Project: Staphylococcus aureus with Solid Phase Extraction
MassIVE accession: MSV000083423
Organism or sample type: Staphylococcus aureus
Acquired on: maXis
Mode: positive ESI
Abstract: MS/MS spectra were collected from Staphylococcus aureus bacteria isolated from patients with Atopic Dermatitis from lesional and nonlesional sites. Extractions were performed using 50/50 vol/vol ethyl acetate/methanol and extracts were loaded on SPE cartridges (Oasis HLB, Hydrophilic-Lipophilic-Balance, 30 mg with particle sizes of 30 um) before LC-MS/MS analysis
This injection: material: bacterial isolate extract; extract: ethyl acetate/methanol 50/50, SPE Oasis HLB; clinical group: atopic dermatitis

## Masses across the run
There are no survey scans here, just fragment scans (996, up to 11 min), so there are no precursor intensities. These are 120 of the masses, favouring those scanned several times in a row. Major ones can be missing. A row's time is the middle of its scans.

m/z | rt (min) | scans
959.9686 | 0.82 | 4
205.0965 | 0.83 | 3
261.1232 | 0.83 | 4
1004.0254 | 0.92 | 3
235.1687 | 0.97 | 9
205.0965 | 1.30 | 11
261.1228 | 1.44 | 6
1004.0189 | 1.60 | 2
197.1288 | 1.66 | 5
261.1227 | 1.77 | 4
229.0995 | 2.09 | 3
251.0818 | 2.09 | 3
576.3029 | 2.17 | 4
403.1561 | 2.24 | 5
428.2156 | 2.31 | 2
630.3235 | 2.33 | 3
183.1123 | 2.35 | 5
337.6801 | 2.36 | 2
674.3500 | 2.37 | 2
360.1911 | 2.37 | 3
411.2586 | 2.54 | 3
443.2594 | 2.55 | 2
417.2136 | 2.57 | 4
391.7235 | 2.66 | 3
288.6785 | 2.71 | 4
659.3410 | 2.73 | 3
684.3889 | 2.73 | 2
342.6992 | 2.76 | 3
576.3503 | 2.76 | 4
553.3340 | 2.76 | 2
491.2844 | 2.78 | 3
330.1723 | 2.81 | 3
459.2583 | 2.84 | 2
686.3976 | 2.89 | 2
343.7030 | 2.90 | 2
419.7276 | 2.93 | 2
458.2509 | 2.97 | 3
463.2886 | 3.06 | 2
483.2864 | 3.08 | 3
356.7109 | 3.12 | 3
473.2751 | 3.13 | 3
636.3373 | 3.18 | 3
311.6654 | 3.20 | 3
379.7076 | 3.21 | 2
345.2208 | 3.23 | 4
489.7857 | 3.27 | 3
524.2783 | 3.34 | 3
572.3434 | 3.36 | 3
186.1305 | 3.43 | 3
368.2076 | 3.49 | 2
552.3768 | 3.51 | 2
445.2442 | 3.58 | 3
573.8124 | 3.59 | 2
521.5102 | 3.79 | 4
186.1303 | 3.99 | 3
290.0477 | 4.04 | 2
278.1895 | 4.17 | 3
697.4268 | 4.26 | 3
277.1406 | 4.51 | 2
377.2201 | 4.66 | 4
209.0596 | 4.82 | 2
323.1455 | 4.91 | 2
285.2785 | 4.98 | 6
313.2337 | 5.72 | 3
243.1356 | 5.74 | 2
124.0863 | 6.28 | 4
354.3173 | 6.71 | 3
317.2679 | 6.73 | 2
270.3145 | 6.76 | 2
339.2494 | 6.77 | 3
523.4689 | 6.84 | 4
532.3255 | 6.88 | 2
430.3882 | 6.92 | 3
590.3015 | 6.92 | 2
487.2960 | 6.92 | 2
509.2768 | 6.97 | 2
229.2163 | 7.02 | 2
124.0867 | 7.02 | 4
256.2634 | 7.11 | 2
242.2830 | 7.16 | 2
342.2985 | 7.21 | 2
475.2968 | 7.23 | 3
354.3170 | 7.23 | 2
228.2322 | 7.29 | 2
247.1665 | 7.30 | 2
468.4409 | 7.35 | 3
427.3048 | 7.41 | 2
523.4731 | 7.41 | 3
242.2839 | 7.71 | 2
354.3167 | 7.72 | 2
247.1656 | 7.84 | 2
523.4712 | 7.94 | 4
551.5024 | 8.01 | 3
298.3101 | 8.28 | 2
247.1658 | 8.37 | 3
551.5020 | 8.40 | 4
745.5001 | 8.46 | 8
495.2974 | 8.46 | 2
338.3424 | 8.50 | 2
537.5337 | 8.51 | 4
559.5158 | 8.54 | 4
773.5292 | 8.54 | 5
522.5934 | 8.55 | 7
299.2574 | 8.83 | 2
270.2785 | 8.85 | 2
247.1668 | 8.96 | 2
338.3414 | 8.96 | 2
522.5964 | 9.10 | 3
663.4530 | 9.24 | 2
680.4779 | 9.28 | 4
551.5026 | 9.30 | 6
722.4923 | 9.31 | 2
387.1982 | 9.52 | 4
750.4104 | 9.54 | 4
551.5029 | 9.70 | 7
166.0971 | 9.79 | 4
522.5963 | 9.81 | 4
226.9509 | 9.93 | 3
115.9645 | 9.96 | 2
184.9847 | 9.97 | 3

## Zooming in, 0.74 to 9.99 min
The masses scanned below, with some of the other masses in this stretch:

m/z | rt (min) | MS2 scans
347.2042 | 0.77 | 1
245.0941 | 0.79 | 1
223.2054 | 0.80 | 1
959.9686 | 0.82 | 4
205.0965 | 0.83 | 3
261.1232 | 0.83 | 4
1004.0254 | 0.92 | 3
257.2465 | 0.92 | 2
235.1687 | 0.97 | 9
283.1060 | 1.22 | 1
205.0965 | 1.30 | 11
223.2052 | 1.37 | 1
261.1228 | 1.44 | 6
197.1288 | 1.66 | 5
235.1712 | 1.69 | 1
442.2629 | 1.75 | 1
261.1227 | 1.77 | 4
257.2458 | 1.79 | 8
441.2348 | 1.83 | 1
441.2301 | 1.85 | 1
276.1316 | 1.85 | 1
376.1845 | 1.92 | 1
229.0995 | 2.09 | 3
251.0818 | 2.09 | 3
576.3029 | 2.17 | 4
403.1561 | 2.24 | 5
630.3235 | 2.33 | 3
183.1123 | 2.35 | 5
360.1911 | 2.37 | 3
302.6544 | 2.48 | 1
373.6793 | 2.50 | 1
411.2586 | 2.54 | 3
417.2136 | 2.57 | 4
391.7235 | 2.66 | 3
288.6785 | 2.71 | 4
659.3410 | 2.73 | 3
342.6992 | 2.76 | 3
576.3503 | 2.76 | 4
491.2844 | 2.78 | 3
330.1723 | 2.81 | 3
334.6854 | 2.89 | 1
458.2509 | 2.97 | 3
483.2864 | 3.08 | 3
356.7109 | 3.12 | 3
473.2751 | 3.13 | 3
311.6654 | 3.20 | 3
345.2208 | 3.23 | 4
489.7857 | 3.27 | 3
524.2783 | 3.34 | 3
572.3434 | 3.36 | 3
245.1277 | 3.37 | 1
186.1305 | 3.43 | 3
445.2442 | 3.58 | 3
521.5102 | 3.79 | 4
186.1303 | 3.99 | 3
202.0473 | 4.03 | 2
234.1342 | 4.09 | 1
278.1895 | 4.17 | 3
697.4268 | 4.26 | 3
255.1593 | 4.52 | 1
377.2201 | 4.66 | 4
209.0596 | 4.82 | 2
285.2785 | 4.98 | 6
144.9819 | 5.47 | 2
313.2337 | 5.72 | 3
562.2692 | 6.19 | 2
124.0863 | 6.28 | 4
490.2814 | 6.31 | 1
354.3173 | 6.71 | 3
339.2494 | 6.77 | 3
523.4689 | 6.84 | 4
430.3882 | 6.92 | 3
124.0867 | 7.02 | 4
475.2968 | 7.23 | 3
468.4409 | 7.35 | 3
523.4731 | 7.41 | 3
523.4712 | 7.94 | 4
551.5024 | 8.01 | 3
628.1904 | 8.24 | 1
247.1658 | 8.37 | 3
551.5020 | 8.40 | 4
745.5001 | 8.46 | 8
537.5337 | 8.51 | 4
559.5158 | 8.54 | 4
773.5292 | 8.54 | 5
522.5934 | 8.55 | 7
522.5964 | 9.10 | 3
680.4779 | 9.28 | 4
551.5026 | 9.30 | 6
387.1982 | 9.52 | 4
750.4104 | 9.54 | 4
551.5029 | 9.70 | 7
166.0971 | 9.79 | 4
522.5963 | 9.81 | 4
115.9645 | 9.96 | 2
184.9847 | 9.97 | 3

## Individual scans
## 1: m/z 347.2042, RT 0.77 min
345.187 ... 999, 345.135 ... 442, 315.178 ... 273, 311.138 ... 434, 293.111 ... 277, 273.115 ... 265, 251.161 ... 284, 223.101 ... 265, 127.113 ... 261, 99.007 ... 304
Precursor loses CH4O to 315.178. Low-mass fragments fit 127.113 C8H15O+.

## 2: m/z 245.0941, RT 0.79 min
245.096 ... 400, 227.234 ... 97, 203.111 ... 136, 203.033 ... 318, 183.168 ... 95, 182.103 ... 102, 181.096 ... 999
Ion C10H17N2O3S+, likely [M+H]+ of C10H16N2O3S; structure open. This scan alone may not settle the call. (p = 0.77).
Peak formulas, by exact mass:
  245.096 = precursor
  181.096 = C9H13N2O2+ loss of CH4OS

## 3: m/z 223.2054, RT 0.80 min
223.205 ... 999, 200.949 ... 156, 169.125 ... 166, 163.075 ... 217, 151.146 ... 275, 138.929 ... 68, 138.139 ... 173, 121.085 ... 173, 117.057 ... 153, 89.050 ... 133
Tentative composition C15H27O+.

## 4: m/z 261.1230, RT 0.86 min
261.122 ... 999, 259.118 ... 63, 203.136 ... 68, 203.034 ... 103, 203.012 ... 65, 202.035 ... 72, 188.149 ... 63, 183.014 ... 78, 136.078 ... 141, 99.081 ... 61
Composition C14H17N2O3+; not identified further. This scan alone may not settle the call.

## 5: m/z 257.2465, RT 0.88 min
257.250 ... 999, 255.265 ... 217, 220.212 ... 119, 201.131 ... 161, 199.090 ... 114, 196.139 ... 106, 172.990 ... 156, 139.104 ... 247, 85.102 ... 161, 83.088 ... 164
Low-mass fragments fit 85.102 C6H13+.

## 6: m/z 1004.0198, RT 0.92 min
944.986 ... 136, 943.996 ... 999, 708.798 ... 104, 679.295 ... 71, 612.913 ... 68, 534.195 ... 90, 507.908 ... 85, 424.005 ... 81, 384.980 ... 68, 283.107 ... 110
Precursor loses C2H4O2 to 943.996.

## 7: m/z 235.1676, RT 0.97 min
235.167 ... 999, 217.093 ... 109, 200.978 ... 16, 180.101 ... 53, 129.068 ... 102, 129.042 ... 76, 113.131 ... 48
Tentative composition C15H23O2+. This scan alone may not settle the call.

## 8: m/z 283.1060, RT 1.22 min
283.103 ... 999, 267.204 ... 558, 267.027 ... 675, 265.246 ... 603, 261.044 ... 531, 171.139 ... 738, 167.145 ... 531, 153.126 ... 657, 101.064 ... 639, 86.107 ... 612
Tentative composition C14H16N2NaO3+. Another ion of the same compound would help confirm this. Much of the strong signal is not assigned to this ion.

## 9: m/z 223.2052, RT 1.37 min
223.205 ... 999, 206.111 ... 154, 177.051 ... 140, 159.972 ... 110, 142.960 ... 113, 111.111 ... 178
Tentative composition C15H27O+.

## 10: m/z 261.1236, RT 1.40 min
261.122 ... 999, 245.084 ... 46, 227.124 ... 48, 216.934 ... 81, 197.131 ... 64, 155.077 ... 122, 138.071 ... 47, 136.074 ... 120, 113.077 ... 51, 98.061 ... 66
Composition C14H17N2O3+; not identified further. This scan alone may not settle the call.

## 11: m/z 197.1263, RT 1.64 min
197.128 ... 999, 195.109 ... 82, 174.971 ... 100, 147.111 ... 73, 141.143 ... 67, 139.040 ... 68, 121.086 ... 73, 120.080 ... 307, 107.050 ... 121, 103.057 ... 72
Tentative composition C10H17N2O2+. This scan alone may not settle the call. (p = 0.90).
Structure candidates for C10H16N2O2 [M+H]+, most likely first:
  N-(2-oxoazepan-3-yl)but-2-enamide, CC=CC(=O)NC1CCCCNC1=O, p=0.13
  none of these, p=0.87
Peak formulas, by exact mass:
  197.128 = precursor
  147.111 = C6H15N2O2+ loss of C4H2
  120.080 = C8H10N+ loss of C2H7NO2
  107.050 = C7H7O+ loss of C3H10N2O

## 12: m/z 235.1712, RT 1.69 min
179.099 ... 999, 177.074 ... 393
Tentative composition C15H23O2+. This scan alone may not settle the call.

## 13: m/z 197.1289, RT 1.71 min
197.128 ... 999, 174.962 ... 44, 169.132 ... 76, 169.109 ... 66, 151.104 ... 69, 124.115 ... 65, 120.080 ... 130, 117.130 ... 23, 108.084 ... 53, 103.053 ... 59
Tentative composition C10H17N2O2+. This scan alone may not settle the call. (p = 0.90).
Structure candidates for C10H16N2O2 [M+H]+, most likely first:
  N-(2-oxoazepan-3-yl)but-2-enamide, CC=CC(=O)NC1CCCCNC1=O, p=0.13
  none of these, p=0.87
Peak formulas, by exact mass:
  197.128 = precursor
  169.132 = C9H17N2O+ loss of CO
  120.080 = C8H10N+ loss of C2H7NO2
  103.053 = C8H7+

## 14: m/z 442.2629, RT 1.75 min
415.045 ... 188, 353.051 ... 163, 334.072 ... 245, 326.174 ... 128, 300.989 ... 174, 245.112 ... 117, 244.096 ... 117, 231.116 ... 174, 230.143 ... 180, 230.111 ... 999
Ion C20H36N5O6+, likely [M+H]+ of C20H35N5O6; structure open. This scan alone may not settle the call. (p = 0.75).
Structure candidates for C20H35N5O6 [M+H]+, most likely first:
  CCC(C)C(N)C(=O)NC(C(=O)N1CCCC1C(=O)NC(CC(N)=O)C(=O)O)C(C)C (in silico), p=0.08
  CC(C)CC(N)C(=O)NC(C(=O)N1CCCC1C(=O)NC(CC(N)=O)C(=O)O)C(C)C (in silico), p=0.04
  none of these, p=0.88
Peak formulas, by exact mass:
  245.112 = C10H17N2O5+

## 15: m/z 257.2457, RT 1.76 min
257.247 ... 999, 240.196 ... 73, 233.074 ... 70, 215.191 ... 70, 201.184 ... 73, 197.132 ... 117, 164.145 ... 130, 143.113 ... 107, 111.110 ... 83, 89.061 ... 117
Tentative composition C16H33O2+. This scan alone may not settle the call.

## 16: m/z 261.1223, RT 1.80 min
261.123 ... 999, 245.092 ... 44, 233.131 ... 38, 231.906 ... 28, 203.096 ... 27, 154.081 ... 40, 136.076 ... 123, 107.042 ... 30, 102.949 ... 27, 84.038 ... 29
Tentative composition C14H17N2O3+. (p = 0.63).
Structure candidates for C14H16N2O3 [M+H]+, most likely first:
  cyclo(tyrosyl-prolyl), O=C1NC(Cc2ccc(O)cc2)C(=O)N2CCCC12, p=0.15
  none of these, p=0.85
Peak formulas, by exact mass:
  261.123 = precursor
  245.092 = C13H13N2O3+ loss of CH4
  136.076 = C8H10NO+

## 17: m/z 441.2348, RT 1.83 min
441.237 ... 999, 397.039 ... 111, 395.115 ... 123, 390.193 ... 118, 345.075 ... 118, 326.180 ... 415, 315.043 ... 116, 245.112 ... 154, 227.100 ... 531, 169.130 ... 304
Ion C20H33N4O7+, likely [M+H]+ of C20H32N4O7; structure open. This scan alone may not settle the call. (p = 0.92).
Peak formulas, by exact mass:
  441.237 = precursor
  245.112 = C10H17N2O5+

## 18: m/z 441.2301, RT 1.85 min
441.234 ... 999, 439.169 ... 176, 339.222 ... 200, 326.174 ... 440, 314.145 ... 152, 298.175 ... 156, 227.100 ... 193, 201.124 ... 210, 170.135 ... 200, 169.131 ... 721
Ion C20H33N4O7+, likely [M+H]+ of C20H32N4O7; structure open. This scan alone may not settle the call. (p = 0.87).
Peak formulas, by exact mass:
  441.234 = precursor
  298.175 = C14H24N3O4+
  201.124 = C9H17N2O3+
  169.131 = C9H17N2O+

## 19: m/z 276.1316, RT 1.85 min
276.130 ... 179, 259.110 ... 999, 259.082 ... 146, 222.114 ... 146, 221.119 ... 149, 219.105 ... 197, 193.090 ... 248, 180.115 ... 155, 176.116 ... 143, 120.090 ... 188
Composition C14H18N3O3+; not identified further. This scan alone may not settle the call.

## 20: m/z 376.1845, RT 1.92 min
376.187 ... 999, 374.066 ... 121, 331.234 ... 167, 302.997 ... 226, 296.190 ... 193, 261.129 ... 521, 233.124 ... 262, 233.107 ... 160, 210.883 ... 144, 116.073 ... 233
Composition C19H26N3O5+; not identified further. This scan alone may not settle the call.

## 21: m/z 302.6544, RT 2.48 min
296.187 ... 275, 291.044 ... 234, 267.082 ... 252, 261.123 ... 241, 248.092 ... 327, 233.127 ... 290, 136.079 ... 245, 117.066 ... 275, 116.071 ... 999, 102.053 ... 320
Low-mass fragments fit 102.053 C4H8NO2+.

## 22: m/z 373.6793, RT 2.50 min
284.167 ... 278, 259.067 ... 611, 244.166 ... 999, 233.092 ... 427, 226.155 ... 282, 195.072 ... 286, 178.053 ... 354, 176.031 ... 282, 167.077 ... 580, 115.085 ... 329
Low-mass fragments fit 115.085 C5H11N2O+.

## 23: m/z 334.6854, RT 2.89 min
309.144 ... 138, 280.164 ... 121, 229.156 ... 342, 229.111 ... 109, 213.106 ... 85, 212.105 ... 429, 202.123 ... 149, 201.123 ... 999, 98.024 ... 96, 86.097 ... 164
Low-mass fragments fit 98.024 C4H4NO2+, 86.097 C5H12N+. Commonly read as 86.097 (leucine or isoleucine immonium), though other structures fit.

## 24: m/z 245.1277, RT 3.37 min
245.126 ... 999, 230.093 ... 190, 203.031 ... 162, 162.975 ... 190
Tentative composition C14H17N2O2+.

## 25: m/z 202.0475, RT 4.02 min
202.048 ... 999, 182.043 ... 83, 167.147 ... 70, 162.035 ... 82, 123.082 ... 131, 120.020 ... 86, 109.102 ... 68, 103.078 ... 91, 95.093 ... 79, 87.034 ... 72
Precursor loses HF to 182.043.

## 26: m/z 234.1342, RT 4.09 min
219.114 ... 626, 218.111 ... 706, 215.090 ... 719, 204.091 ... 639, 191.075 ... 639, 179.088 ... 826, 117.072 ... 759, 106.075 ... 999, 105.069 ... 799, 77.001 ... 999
Tentative composition C18H17+. What was isolated is the M+1 isotope of that ion.

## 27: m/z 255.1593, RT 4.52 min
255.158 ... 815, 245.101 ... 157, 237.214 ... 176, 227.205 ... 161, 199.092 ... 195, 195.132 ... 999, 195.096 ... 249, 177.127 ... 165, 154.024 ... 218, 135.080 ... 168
Composition C14H23O4+; not identified further. This scan alone may not settle the call.

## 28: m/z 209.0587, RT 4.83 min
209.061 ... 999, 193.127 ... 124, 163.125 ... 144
Composition C14H9O2+; not identified further. May be an in-source fragment.

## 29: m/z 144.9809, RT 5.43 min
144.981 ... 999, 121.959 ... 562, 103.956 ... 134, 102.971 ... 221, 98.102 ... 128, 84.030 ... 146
Tentative composition C2H7ClO3P+.

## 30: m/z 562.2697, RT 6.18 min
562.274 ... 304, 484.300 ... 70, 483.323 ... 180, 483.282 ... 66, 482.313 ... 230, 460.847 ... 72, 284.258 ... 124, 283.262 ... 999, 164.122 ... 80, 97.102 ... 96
Precursor loses SO3 to 482.313. Low-mass fragments fit 97.102 C7H13+.

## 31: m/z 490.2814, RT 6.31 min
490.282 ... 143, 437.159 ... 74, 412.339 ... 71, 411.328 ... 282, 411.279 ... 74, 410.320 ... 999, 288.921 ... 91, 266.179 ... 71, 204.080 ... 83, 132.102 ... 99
Tentative composition C22H45NNaO7S+. Another ion of the same compound would help confirm this. (p = 0.74).
Peak formulas, by exact mass:
  490.282 = precursor
  411.279 = C20H43O6S+ loss of C2H2NNaO
  410.320 = C22H45NNaO4+ loss of SO3
  266.179 = C12H28NO3S+
  132.102 = C6H14NO2+

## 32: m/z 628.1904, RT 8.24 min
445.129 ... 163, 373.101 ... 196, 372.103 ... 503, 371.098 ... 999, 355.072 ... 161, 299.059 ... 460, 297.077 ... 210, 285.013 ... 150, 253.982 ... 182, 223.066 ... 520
Tentative composition C27H34NO16+. Another ion of the same compound would help confirm this. (p = 0.64).
Peak formulas, by exact mass:
  299.059 = C9H15O11+

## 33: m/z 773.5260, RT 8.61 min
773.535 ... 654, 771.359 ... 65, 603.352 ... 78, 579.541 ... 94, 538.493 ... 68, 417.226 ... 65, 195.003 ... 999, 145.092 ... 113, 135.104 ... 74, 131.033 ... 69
Tentative composition C40H79NaO10P+.
Peak formulas, by exact mass:
  773.535 = precursor
  131.033 = C5H7O4+

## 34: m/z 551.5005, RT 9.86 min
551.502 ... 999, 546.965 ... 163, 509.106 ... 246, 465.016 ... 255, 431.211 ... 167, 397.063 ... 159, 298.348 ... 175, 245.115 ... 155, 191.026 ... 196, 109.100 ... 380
Tentative composition C35H67O4+. This scan alone may not settle the call.

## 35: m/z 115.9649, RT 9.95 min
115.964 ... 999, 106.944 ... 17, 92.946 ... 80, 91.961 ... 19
Likely inorganic or metal-containing ion. This scan alone may not settle the call. (p = 0.76)

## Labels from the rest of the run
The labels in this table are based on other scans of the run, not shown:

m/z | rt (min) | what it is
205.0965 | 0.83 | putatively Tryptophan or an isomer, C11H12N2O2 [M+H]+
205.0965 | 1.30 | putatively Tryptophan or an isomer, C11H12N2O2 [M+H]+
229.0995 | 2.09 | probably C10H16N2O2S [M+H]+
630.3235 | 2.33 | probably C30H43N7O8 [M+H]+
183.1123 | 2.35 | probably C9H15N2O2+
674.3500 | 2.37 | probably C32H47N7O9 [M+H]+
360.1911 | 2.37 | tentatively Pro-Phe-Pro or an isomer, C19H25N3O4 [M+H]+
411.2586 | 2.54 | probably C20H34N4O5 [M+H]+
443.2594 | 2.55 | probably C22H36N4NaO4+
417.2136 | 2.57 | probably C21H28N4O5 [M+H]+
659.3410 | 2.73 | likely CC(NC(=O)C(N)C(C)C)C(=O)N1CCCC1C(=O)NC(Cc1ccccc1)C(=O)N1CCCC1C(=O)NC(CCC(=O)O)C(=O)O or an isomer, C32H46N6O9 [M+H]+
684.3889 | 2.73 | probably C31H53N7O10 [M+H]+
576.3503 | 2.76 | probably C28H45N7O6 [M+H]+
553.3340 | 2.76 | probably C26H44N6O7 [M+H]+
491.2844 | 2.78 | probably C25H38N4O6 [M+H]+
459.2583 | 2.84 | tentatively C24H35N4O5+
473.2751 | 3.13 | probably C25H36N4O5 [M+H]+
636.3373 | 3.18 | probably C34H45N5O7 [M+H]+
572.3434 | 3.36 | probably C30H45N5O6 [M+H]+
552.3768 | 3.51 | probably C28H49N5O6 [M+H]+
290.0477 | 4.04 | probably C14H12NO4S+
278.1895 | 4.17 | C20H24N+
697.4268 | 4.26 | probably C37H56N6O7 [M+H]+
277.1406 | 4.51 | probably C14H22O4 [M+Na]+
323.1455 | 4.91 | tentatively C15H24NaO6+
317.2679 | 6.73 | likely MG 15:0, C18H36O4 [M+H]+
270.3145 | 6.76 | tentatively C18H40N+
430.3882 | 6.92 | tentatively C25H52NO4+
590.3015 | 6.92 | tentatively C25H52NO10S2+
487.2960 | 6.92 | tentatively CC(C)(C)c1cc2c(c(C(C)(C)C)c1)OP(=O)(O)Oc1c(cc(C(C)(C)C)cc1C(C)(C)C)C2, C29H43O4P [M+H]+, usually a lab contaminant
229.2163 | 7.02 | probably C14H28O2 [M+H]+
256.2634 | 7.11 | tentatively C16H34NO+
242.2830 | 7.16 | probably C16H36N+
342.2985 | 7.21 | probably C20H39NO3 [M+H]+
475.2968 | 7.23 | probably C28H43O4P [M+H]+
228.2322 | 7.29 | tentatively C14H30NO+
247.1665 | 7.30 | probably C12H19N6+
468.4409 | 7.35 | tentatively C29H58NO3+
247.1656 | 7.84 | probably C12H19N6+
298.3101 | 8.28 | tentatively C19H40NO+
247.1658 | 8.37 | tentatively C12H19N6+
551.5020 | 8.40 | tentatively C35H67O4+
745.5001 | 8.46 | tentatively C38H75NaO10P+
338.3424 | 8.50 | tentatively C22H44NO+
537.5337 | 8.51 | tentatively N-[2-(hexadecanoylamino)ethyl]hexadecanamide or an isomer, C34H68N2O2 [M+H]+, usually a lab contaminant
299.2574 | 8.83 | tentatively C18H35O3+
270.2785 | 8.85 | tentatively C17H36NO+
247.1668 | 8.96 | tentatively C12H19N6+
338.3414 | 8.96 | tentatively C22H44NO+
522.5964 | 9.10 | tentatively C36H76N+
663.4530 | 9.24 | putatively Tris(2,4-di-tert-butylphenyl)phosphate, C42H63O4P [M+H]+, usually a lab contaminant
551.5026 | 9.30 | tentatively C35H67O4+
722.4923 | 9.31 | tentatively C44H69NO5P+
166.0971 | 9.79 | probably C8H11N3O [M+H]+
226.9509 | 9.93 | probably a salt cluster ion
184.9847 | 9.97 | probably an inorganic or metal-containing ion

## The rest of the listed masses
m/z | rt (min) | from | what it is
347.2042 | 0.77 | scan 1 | no label
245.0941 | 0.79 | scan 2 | probably C10H16N2O3S [M+H]+
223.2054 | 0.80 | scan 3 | tentatively C15H27O+
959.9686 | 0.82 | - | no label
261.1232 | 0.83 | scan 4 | probably C14H17N2O3+
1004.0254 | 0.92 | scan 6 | no label
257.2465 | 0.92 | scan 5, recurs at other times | no label (perhaps background, or a peak's tail)
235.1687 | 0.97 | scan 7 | tentatively C15H23O2+
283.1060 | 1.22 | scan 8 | tentatively C14H16N2NaO3+ (the spectrum may be mixed)
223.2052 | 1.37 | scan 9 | tentatively C15H27O+
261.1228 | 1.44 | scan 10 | probably C14H17N2O3+
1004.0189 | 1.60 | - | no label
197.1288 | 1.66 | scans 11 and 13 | tentatively C10H17N2O2+
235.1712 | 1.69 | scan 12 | tentatively C15H23O2+
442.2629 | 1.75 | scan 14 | probably C20H35N5O6 [M+H]+
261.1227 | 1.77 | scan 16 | tentatively C14H17N2O3+
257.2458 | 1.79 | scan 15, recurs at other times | tentatively C16H33O2+ (perhaps background, or a peak's tail)
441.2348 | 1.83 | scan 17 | probably C20H32N4O7 [M+H]+
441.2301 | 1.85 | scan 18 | probably C20H32N4O7 [M+H]+
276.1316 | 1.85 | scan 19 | probably C14H18N3O3+
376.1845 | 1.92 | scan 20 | probably C19H26N3O5+
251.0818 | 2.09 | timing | probably [M+Na]+ of the molecule that gives 229.0995 (C10H16N2O2S)
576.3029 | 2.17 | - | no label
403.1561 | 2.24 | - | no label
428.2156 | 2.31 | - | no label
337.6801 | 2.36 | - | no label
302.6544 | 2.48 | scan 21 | no label
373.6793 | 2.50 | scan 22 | no label
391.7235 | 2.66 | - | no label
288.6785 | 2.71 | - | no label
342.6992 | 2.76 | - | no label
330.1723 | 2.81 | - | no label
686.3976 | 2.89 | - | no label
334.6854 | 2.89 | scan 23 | no label
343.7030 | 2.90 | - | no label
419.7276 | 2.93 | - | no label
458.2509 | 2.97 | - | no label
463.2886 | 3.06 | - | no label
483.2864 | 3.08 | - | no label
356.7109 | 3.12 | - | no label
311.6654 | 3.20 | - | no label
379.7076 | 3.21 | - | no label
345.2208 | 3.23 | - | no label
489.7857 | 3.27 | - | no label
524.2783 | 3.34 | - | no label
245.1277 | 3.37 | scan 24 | tentatively C14H17N2O2+
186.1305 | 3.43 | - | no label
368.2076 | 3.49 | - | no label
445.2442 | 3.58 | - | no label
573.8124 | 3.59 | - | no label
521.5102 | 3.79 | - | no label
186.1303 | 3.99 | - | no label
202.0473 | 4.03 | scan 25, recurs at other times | no label (perhaps background, or a peak's tail)
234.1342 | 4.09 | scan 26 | perhaps an isotope peak of C18H17+
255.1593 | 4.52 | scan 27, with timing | probably [M+H]+ of the molecule that gives 277.1406 (C14H22O4)
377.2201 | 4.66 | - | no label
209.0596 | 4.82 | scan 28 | probably C14H9O2+
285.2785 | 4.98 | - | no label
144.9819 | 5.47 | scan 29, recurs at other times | tentatively C2H7ClO3P+ (perhaps background, or a peak's tail)
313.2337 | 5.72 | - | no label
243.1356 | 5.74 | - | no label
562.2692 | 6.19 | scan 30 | no label
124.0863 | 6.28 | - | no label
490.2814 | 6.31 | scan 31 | tentatively C22H45NNaO7S+
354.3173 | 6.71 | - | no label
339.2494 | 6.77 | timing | probably [M+Na]+ of the molecule that gives 317.2679 (likely MG 15:0)
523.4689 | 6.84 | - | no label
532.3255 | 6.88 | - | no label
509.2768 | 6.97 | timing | probably [M+Na]+ of the molecule that gives 487.2960 (C29H43O4P), usually a lab contaminant
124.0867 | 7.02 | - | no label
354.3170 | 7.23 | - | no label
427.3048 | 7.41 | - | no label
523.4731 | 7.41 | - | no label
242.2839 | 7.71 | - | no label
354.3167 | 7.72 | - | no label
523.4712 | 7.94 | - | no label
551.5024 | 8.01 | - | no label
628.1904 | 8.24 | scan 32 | tentatively C27H34NO16+
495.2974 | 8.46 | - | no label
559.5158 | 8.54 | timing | probably [M+Na]+ of the molecule that gives 537.5337 (tentatively N-[2-(hexadecanoylamino)ethyl]hexadecanamide or an isomer), usually a lab contaminant
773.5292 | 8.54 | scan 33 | tentatively C40H79NaO10P+
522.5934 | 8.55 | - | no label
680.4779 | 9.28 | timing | probably [M+NH4]+ of the molecule that gives 663.4530 (putatively Tris(2,4-di-tert-butylphenyl)phosphate), usually a lab contaminant
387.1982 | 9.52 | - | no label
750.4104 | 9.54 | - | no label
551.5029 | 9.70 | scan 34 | tentatively C35H67O4+
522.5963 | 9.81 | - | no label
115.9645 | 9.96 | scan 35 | probably an inorganic or metal-containing ion

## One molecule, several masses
- At 2.09 min, 2 masses probably come from one molecule, C10H16N2O2S: 229.0995 [M+H]+ and 251.0818 [M+Na]+.
- At 4.51 min, 2 masses probably come from one molecule, C14H22O4: 277.1406 [M+Na]+ and 255.1593 [M+H]+.
- At 6.73 min, 2 masses probably come from one molecule, likely MG 15:0 (C18H36O4): 317.2679 [M+H]+ and 339.2494 [M+Na]+.
- At 6.92 min, 2 masses probably come from one molecule, tentatively CC(C)(C)c1cc2c(c(C(C)(C)C)c1)OP(=O)(O)Oc1c(cc(C(C)(C)C)cc1C(C)(C)C)C2 (C29H43O4P), usually a lab contaminant: 487.2960 [M+H]+ and 509.2768 [M+Na]+.
- At 8.51 min, 2 masses probably come from one molecule, tentatively N-[2-(hexadecanoylamino)ethyl]hexadecanamide or an isomer (C34H68N2O2), usually a lab contaminant: 537.5337 [M+H]+ and 559.5158 [M+Na]+.
- At 9.24 min, 2 masses probably come from one molecule, putatively Tris(2,4-di-tert-butylphenyl)phosphate (C42H63O4P), usually a lab contaminant: 663.4530 [M+H]+ and 680.4779 [M+NH4]+.